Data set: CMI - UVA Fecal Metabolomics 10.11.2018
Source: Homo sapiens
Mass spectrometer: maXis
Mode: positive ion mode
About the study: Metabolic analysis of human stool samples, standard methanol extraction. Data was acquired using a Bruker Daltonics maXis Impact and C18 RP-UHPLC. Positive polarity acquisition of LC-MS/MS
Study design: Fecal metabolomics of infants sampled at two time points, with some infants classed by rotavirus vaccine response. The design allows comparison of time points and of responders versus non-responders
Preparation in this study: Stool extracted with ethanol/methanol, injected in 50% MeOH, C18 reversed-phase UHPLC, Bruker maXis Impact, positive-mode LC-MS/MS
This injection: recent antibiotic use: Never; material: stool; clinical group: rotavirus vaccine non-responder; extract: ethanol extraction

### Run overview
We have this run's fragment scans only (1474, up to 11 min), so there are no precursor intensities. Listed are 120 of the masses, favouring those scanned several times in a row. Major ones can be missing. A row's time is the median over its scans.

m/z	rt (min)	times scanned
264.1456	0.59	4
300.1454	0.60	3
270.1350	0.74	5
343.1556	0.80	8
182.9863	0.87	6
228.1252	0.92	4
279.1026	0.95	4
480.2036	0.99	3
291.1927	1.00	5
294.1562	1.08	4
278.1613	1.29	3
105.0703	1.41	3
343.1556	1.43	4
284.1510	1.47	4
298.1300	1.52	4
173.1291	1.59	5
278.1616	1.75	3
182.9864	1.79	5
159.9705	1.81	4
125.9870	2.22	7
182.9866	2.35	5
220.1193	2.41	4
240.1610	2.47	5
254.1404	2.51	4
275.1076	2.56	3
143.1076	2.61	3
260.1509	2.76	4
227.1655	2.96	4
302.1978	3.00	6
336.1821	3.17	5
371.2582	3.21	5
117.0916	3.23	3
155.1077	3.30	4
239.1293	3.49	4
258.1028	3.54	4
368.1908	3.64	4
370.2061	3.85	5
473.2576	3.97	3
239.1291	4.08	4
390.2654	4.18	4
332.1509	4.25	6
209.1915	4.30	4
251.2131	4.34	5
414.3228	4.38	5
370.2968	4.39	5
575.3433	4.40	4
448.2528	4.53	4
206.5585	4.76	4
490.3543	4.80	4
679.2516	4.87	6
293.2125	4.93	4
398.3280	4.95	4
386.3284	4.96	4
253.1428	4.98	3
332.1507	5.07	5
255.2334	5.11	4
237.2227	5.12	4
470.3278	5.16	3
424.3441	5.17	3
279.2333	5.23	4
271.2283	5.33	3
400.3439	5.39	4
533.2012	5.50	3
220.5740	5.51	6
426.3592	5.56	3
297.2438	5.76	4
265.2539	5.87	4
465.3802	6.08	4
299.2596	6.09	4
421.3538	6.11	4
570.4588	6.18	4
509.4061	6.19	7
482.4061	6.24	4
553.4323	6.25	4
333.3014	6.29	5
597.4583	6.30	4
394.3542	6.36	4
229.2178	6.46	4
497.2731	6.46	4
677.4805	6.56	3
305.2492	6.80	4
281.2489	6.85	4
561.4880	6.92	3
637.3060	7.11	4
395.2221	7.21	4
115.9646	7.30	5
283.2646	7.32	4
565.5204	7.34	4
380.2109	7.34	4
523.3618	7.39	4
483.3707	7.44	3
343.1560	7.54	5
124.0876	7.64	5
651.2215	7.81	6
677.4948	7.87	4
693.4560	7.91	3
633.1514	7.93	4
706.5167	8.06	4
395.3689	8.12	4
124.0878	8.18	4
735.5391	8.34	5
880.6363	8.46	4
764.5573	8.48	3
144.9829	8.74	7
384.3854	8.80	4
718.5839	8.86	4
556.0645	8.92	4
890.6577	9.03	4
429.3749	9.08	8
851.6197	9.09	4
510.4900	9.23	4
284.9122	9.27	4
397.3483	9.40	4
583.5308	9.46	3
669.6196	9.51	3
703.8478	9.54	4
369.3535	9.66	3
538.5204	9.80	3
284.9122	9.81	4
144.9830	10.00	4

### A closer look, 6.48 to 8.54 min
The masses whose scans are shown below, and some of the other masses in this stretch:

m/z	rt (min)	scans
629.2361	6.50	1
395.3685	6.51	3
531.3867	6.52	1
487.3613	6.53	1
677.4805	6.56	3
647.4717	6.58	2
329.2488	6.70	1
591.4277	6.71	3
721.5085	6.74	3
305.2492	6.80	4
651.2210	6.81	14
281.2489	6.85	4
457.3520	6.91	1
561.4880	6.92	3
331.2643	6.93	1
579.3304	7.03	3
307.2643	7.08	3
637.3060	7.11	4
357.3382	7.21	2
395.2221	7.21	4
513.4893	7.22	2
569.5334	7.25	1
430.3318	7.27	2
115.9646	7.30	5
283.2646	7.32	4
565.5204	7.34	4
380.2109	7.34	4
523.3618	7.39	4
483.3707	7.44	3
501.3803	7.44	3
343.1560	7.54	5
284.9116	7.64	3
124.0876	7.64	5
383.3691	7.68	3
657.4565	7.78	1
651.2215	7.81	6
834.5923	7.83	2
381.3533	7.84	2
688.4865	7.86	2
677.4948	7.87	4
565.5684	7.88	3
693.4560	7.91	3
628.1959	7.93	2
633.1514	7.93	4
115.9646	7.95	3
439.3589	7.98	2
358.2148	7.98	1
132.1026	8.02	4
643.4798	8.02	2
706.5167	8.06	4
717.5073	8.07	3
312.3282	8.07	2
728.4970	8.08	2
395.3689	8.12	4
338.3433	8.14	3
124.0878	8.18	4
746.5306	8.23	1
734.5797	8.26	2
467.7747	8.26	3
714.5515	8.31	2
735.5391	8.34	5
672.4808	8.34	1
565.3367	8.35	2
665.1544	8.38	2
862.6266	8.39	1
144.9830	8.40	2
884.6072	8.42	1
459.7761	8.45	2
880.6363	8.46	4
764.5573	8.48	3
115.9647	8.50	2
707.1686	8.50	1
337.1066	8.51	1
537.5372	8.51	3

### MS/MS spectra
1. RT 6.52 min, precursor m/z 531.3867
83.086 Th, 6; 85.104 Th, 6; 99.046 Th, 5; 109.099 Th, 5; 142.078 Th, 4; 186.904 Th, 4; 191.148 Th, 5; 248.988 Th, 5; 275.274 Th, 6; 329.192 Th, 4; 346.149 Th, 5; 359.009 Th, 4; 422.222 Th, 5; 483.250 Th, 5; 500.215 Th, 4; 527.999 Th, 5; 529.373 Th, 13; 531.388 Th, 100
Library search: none. No formula scored well. Fragments with one fitting formula: 83.086 C6H11+.

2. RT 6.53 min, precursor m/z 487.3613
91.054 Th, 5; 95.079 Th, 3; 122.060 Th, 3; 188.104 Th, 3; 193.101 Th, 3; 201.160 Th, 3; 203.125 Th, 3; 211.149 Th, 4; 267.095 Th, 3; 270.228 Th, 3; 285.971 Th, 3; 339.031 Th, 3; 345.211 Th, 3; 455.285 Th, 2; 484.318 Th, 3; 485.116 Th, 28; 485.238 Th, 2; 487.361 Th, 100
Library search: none. No formula scored well. Fragments with one fitting formula: 91.054 C7H7+.

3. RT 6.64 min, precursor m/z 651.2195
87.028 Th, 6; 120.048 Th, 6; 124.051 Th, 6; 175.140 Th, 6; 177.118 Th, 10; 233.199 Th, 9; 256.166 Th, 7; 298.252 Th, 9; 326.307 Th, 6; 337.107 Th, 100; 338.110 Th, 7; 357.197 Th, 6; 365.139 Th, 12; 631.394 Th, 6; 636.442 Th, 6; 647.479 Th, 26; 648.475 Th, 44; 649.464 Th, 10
Tentative composition C36H36NaO10+. A better scan would help confirm this. Confidence 0.74.
Annotated peaks: 337.107 C18H18NaO5+

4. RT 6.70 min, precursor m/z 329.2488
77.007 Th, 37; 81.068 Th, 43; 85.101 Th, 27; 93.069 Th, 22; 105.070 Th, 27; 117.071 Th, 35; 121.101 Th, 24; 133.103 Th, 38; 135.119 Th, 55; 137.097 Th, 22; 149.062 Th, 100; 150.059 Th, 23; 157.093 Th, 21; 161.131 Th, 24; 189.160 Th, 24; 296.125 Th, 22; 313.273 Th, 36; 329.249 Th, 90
Ion formula C22H33O2+; adduct and structure open. Much of the strong signal is not assigned to this ion.

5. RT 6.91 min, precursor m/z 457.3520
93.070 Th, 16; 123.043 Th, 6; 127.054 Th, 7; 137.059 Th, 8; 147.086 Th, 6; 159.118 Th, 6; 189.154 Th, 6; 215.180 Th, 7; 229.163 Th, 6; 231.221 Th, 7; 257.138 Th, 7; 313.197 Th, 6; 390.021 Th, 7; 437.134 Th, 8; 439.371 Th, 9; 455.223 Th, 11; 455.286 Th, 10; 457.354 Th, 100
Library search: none. No formula scored well. Fragments with one fitting formula: 159.118 C12H15+, 93.070 C7H9+.

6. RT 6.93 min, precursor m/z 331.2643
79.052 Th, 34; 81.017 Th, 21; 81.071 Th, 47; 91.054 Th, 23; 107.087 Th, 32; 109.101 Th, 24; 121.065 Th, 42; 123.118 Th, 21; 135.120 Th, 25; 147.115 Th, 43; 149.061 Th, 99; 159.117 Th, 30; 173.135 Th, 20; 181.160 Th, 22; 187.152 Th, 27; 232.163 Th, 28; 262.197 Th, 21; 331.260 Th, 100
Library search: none. No formula scored well. Fragments with one fitting formula: 159.117 C12H15+, 123.118 C9H15+, 91.054 C7H7+, 81.071 C6H9+.

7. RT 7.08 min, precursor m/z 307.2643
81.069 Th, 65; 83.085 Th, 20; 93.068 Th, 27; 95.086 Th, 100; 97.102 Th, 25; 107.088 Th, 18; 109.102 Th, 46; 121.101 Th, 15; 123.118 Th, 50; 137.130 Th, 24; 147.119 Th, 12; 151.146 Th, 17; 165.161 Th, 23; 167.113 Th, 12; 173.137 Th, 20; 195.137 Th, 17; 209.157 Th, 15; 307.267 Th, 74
Ion formula C20H35O2+; adduct and structure open. A better scan would help confirm this. Confidence 0.98.
Annotated peaks: 83.085 C6H11+; 95.086 C7H11+; 97.102 C7H13+; 109.102 C8H13+; 121.101 C9H13+; 123.118 C9H15+; 307.267 C20H35O2+ precursor

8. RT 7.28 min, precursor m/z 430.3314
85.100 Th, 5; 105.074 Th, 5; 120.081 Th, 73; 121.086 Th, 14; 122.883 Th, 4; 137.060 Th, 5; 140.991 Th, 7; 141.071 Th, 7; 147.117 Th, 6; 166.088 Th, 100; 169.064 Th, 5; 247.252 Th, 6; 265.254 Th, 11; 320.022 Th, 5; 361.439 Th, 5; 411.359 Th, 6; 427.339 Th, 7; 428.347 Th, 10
Ion formula C27H44NO3+; adduct and structure open. Much of the strong signal is not assigned to this ion.

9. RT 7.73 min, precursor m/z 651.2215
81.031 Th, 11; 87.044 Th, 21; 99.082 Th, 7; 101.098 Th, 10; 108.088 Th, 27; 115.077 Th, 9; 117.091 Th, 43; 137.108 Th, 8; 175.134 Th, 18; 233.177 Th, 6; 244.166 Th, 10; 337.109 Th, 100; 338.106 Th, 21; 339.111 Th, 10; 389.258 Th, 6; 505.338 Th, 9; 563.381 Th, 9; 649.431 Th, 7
Ion formula C36H36NaO10+; adduct and structure open. Confidence 0.96.
Annotated peaks: 81.031 C3H6NaO+; 87.044 C4H7O2+; 99.082 C6H11O+; 115.077 C6H11O2+; 117.091 C6H13O2+; 175.134 C9H19O3+; 233.177 C12H25O4+; 337.109 C20H17O5+

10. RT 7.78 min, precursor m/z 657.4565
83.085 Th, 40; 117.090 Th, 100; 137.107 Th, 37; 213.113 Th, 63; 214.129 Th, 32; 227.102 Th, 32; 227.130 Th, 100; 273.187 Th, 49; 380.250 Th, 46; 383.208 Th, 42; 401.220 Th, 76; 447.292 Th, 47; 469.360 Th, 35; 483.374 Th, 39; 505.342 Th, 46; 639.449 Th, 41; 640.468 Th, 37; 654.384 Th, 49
Tentative composition C36H65O10+. A better scan would help confirm this.

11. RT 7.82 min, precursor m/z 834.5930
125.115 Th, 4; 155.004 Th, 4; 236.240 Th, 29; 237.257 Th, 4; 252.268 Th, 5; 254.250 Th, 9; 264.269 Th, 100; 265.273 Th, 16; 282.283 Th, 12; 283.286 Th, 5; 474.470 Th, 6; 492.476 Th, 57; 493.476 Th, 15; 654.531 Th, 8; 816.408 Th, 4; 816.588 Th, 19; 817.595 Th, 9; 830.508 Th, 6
Lipid Hex2Cer 32:1;O2 (C44H83NO13, [M+H]+); chains and positions are not fixed. Confidence 0.94.
Annotated peaks: 236.240 C16H30N+; 254.250 C16H32NO+; 264.269 C18H34N+; 474.470 C32H60NO+; 654.531 C38H72NO7+; 816.588 C44H82NO12+ (H2O lost)

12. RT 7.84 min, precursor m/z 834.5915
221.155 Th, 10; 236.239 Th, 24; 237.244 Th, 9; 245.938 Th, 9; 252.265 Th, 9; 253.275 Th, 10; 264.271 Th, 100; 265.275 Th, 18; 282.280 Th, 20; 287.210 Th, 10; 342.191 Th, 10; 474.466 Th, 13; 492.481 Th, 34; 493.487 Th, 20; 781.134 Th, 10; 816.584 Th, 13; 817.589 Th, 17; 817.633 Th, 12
Probably Hex2Cer 32:1;O2, C44H83NO13, as [M+H]+. A better scan would help confirm this. Confidence 0.87.
Annotated peaks: 221.155 C14H21O2+; 236.239 C16H30N+; 264.271 C18H34N+; 282.280 C18H36NO+; 492.481 C32H62NO2+; 816.584 C44H82NO12+ (H2O lost)

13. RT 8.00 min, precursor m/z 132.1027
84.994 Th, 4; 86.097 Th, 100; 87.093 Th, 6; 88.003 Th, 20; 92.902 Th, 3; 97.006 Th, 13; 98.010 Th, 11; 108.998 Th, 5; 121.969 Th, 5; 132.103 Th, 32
C6H14NO2+; most likely C6H13NO2 as [M+H]+. No structure assigned. Confidence 0.97.
Candidates for C6H13NO2 [M+H]+, with the chance of each: 13% Leucine, CC(C)CC(N)C(=O)O; 6% Isoleucine, CCC(C)C(N)C(=O)O; 4% Norleucine, CCCCC(N)C(=O)O; 77% something else
Annotated peaks: 86.097 C5H12N+ (CH2O2 lost); 132.103 C6H14NO2+ precursor

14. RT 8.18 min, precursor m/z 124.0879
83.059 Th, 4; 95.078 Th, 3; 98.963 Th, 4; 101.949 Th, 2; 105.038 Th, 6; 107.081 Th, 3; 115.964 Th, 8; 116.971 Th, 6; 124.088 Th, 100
Ion formula C6H10N3+; adduct and structure open. A better scan would help confirm this.

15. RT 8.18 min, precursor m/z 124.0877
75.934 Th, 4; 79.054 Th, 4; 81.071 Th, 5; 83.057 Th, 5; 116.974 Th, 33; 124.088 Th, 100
Tentative composition C6H10N3+.

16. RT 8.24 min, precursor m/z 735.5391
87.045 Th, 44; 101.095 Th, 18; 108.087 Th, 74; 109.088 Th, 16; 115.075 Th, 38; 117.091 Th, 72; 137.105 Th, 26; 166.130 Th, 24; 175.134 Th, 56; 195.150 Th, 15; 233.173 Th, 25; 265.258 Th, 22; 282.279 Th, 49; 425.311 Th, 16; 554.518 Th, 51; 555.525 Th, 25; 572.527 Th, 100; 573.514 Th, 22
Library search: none. No formula scored well. Fragments with one fitting formula: 87.045 C4H7O2+.

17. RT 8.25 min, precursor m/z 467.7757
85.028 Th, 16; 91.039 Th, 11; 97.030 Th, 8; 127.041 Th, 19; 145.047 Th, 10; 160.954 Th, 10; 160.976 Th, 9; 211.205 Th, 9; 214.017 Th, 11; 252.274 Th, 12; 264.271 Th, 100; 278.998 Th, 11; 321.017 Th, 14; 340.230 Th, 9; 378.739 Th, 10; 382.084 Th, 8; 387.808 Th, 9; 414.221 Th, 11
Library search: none. No formula scored well. Fragments with one fitting formula: 91.039 C3H7O3+, 85.028 C4H5O2+.

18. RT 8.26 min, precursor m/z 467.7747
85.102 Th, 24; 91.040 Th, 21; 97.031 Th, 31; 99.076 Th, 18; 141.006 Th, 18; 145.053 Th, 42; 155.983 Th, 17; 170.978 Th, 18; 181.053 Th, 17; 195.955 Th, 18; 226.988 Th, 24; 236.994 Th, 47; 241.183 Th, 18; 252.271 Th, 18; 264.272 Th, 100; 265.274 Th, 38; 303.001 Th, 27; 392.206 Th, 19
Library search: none. No formula scored well. Fragments with one fitting formula: 91.040 C3H7O3+, 85.102 C6H13+.

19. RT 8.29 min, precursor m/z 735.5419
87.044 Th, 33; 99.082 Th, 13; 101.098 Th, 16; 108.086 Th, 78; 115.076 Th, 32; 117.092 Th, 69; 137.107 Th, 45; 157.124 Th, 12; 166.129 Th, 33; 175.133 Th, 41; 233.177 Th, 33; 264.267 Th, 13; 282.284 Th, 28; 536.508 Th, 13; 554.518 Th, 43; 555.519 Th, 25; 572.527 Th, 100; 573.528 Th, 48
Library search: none. No formula scored well. Fragments with one fitting formula: 157.124 C9H17O2+, 117.092 C6H13O2+, 115.076 C6H11O2+, 87.044 C4H7O2+.

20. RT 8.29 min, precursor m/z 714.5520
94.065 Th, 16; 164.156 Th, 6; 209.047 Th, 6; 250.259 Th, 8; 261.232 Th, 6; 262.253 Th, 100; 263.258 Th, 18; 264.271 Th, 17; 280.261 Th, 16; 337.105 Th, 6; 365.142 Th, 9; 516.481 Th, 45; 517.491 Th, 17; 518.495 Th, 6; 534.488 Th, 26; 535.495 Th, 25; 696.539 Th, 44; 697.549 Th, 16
A weak lead: HexCer 34:2;O3, C40H75NO9, [M+H]+. Confidence 0.57.
Annotated peaks: 94.065 C6H8N+; 209.047 C10H9O5+; 262.253 C18H32N+; 264.271 C18H34N+; 516.481 C34H62NO2+; 517.491 C34H63NO2+•; 534.488 C34H64NO3+; 697.549 C40H75NO8+•

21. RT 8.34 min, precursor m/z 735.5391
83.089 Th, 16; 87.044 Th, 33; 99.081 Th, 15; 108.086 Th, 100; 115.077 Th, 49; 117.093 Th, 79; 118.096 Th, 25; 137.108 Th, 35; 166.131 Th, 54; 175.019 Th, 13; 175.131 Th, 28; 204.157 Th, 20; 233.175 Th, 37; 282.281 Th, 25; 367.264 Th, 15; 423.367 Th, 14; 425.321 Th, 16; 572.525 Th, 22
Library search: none. No formula scored well. Fragments with one fitting formula: 137.108 C8H13N2+, 115.077 C6H11O2+, 87.044 C4H7O2+.

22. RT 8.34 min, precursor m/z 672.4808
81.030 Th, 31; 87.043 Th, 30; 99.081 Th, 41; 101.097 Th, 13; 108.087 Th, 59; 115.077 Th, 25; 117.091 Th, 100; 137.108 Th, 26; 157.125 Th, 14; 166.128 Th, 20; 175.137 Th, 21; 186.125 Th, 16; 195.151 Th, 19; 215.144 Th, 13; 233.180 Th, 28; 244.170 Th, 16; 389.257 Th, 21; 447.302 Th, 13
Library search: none. No formula scored well. Fragments with one fitting formula: 137.108 C8H13N2+, 115.077 C6H11O2+, 101.097 C6H13O+.

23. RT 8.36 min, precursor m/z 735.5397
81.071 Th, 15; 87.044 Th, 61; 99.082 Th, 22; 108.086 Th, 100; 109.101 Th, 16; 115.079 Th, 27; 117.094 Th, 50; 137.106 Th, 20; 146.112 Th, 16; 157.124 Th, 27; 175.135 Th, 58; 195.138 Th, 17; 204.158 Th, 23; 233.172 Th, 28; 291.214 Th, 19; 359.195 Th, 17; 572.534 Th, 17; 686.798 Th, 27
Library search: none. No formula scored well. Fragments with one fitting formula: 157.124 C9H17O2+, 99.082 C6H11O+, 87.044 C4H7O2+, 81.071 C6H9+.

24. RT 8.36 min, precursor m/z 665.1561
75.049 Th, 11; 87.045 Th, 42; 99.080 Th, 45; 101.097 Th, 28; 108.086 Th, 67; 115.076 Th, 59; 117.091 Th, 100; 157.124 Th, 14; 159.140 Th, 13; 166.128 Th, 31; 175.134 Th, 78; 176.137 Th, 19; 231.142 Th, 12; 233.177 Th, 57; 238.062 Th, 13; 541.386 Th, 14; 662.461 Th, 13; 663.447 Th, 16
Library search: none. No formula scored well. Fragments with one fitting formula: 159.140 C9H19O2+, 157.124 C9H17O2+, 115.076 C6H11O2+, 101.097 C6H13O+, 87.045 C4H7O2+.

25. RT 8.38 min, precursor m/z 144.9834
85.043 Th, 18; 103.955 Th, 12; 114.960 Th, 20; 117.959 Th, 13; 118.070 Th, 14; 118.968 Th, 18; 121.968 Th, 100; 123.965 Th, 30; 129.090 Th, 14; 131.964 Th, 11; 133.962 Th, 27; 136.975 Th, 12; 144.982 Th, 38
Tentative composition C5H2N2NaS+. Much of the strong signal is not assigned to this ion.

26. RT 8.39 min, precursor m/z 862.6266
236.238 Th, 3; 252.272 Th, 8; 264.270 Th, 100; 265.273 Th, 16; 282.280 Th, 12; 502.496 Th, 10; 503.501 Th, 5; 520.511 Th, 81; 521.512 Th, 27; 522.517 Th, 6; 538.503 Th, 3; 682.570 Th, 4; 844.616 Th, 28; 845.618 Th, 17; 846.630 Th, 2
Hex2Cer 18:1;O2/16:0, C46H87NO13, [M+H]+ (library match).
Annotated peaks: 264.270 C18H34N+; 282.280 C18H36NO+; 520.511 C34H66NO2+; 844.616 C46H86NO12+ (H2O lost)

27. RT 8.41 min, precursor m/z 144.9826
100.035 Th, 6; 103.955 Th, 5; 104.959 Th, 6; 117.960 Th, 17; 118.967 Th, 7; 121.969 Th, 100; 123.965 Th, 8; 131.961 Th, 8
Likely inorganic or metal-containing ion. Confidence 0.80.

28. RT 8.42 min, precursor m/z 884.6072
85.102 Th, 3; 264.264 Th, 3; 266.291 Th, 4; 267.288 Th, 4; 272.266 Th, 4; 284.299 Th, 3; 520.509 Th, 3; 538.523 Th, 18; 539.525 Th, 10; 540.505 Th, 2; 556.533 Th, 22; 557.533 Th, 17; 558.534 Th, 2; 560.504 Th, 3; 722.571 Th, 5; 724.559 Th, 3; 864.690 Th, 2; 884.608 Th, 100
Appears at about the same time as scan 26, and together they fit one molecule, C46H87NO13, as [M+H]+ there and [M+Na]+ here. Probably Hex2Cer 34:1;O2, C46H87NO13, as [M+Na]+. This ion alone may not settle the call. Confidence 0.74.
Annotated peaks: 85.102 C6H13+; 538.523 C34H68NO3+; 539.525 C38H67O+; 540.505 C33H66NO4+; 556.533 C34H70NO4+; 560.504 C34H67NNaO3+; 884.608 C46H87NNaO13+ precursor

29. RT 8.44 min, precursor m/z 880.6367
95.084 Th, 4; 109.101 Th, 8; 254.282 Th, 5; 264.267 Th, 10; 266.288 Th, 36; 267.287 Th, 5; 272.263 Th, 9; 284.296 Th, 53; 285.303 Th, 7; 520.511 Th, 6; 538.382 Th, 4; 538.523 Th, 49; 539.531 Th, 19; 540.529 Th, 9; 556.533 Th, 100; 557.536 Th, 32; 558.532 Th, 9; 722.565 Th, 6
Tentative composition C46H90NO14+. This ion alone may not settle the call. Confidence 0.57.
Annotated peaks: 284.296 C18H38NO+; 520.511 C34H66NO2+; 538.523 C34H68NO3+; 556.533 C34H70NO4+

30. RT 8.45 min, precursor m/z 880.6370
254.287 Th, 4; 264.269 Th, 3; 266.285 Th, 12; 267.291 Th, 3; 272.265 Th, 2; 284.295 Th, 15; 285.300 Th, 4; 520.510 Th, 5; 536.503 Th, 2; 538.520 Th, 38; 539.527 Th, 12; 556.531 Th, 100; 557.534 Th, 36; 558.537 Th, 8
Tentative composition C46H90NO14+. This ion alone may not settle the call. Confidence 0.50.
Annotated peaks: 254.287 C17H36N+; 266.285 C18H36N+; 284.295 C18H38NO+; 520.510 C34H66NO2+; 538.520 C34H68NO3+; 556.531 C34H70NO4+

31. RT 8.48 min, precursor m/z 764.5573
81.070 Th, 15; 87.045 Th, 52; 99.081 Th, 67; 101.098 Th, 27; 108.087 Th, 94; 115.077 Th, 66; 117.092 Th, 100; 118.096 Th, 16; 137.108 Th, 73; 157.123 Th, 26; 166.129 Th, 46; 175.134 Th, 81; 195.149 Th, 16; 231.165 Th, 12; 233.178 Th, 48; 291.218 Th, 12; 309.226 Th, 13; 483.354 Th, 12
Tentative composition C44H79NO7P+. A better scan would help confirm this. Confidence 0.66.
Annotated peaks: 81.070 C6H9+; 87.045 C4H7O2+; 99.081 C6H11O+; 115.077 C6H11O2+; 117.092 C6H13O2+; 157.123 C9H17O2+; 175.134 C9H19O3+; 233.178 C15H23NO+•

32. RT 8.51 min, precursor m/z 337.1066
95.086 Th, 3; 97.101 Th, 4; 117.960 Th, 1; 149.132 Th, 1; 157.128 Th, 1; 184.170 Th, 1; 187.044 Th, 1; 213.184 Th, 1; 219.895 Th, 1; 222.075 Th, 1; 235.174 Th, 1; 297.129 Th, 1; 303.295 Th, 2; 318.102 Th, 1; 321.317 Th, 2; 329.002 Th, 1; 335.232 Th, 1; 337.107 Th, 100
Tentative composition C18H18NaO5+. A better scan would help confirm this.

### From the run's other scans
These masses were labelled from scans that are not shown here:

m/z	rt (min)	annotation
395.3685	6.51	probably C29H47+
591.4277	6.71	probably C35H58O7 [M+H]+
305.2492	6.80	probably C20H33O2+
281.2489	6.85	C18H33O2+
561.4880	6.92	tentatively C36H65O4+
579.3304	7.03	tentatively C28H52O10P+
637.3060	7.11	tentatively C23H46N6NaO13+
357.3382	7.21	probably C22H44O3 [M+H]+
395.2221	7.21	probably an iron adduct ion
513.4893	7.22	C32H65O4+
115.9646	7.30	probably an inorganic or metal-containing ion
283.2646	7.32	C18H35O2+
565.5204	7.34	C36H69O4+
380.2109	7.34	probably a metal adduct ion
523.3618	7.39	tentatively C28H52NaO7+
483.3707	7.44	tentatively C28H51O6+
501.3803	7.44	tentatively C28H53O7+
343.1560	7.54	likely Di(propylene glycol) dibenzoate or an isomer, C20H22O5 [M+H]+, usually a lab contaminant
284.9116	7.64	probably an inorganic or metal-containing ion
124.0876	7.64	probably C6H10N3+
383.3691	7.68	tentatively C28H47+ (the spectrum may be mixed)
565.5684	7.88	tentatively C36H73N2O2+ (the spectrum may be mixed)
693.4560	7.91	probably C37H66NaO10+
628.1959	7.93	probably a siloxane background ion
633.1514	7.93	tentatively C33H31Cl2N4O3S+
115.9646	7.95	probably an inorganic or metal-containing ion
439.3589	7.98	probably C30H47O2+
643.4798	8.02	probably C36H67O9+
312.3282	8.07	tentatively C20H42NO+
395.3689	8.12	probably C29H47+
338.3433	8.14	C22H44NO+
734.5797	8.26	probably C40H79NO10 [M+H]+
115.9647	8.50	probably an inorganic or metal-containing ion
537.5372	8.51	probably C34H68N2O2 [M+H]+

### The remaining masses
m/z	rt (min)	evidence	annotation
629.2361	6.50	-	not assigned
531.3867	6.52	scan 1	not assigned
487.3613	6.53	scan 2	not assigned
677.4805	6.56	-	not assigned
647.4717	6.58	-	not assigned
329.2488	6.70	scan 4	probably C22H33O2+ (the spectrum may be mixed)
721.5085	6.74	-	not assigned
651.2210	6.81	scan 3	tentatively C36H36NaO10+
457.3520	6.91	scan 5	not assigned
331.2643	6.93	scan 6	not assigned
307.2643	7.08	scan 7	probably C20H35O2+
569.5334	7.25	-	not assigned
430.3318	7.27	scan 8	probably C27H44NO3+ (the spectrum may be mixed)
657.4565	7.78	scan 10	tentatively C36H65O10+
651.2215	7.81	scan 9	C36H36NaO10+
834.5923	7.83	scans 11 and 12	Hex2Cer 32:1;O2, C44H83NO13 [M+H]+
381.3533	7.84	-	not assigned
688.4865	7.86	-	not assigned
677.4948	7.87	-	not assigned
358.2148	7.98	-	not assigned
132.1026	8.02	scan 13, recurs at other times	probably C6H13NO2 [M+H]+ (perhaps background, or a peak's tail)
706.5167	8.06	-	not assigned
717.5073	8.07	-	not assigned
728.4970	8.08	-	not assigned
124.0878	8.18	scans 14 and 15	probably C6H10N3+
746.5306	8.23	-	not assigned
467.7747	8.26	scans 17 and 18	not assigned
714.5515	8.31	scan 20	tentatively HexCer 34:2;O3, C40H75NO9 [M+H]+
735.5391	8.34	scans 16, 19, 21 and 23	not assigned
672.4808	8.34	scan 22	not assigned
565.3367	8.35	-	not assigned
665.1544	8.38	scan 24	not assigned
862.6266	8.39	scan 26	putatively Hex2Cer 18:1;O2/16:0, C46H87NO13 [M+H]+
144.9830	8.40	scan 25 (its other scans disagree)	tentatively C5H2N2NaS+ (the spectrum may be mixed)
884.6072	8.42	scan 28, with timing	probably [M+Na]+ of the molecule that gives 862.6266 (putatively Hex2Cer 18:1;O2/16:0)
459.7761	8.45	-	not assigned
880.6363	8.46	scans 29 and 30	tentatively C46H90NO14+
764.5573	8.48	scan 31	tentatively C44H79NO7P+
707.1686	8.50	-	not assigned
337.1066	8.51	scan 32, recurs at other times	tentatively C18H18NaO5+ (perhaps background, or a peak's tail)

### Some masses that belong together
- At 8.39 min, 2 masses probably come from one molecule, putatively Hex2Cer 18:1;O2/16:0 (C46H87NO13): 862.6266 [M+H]+ and 884.6072 [M+Na]+.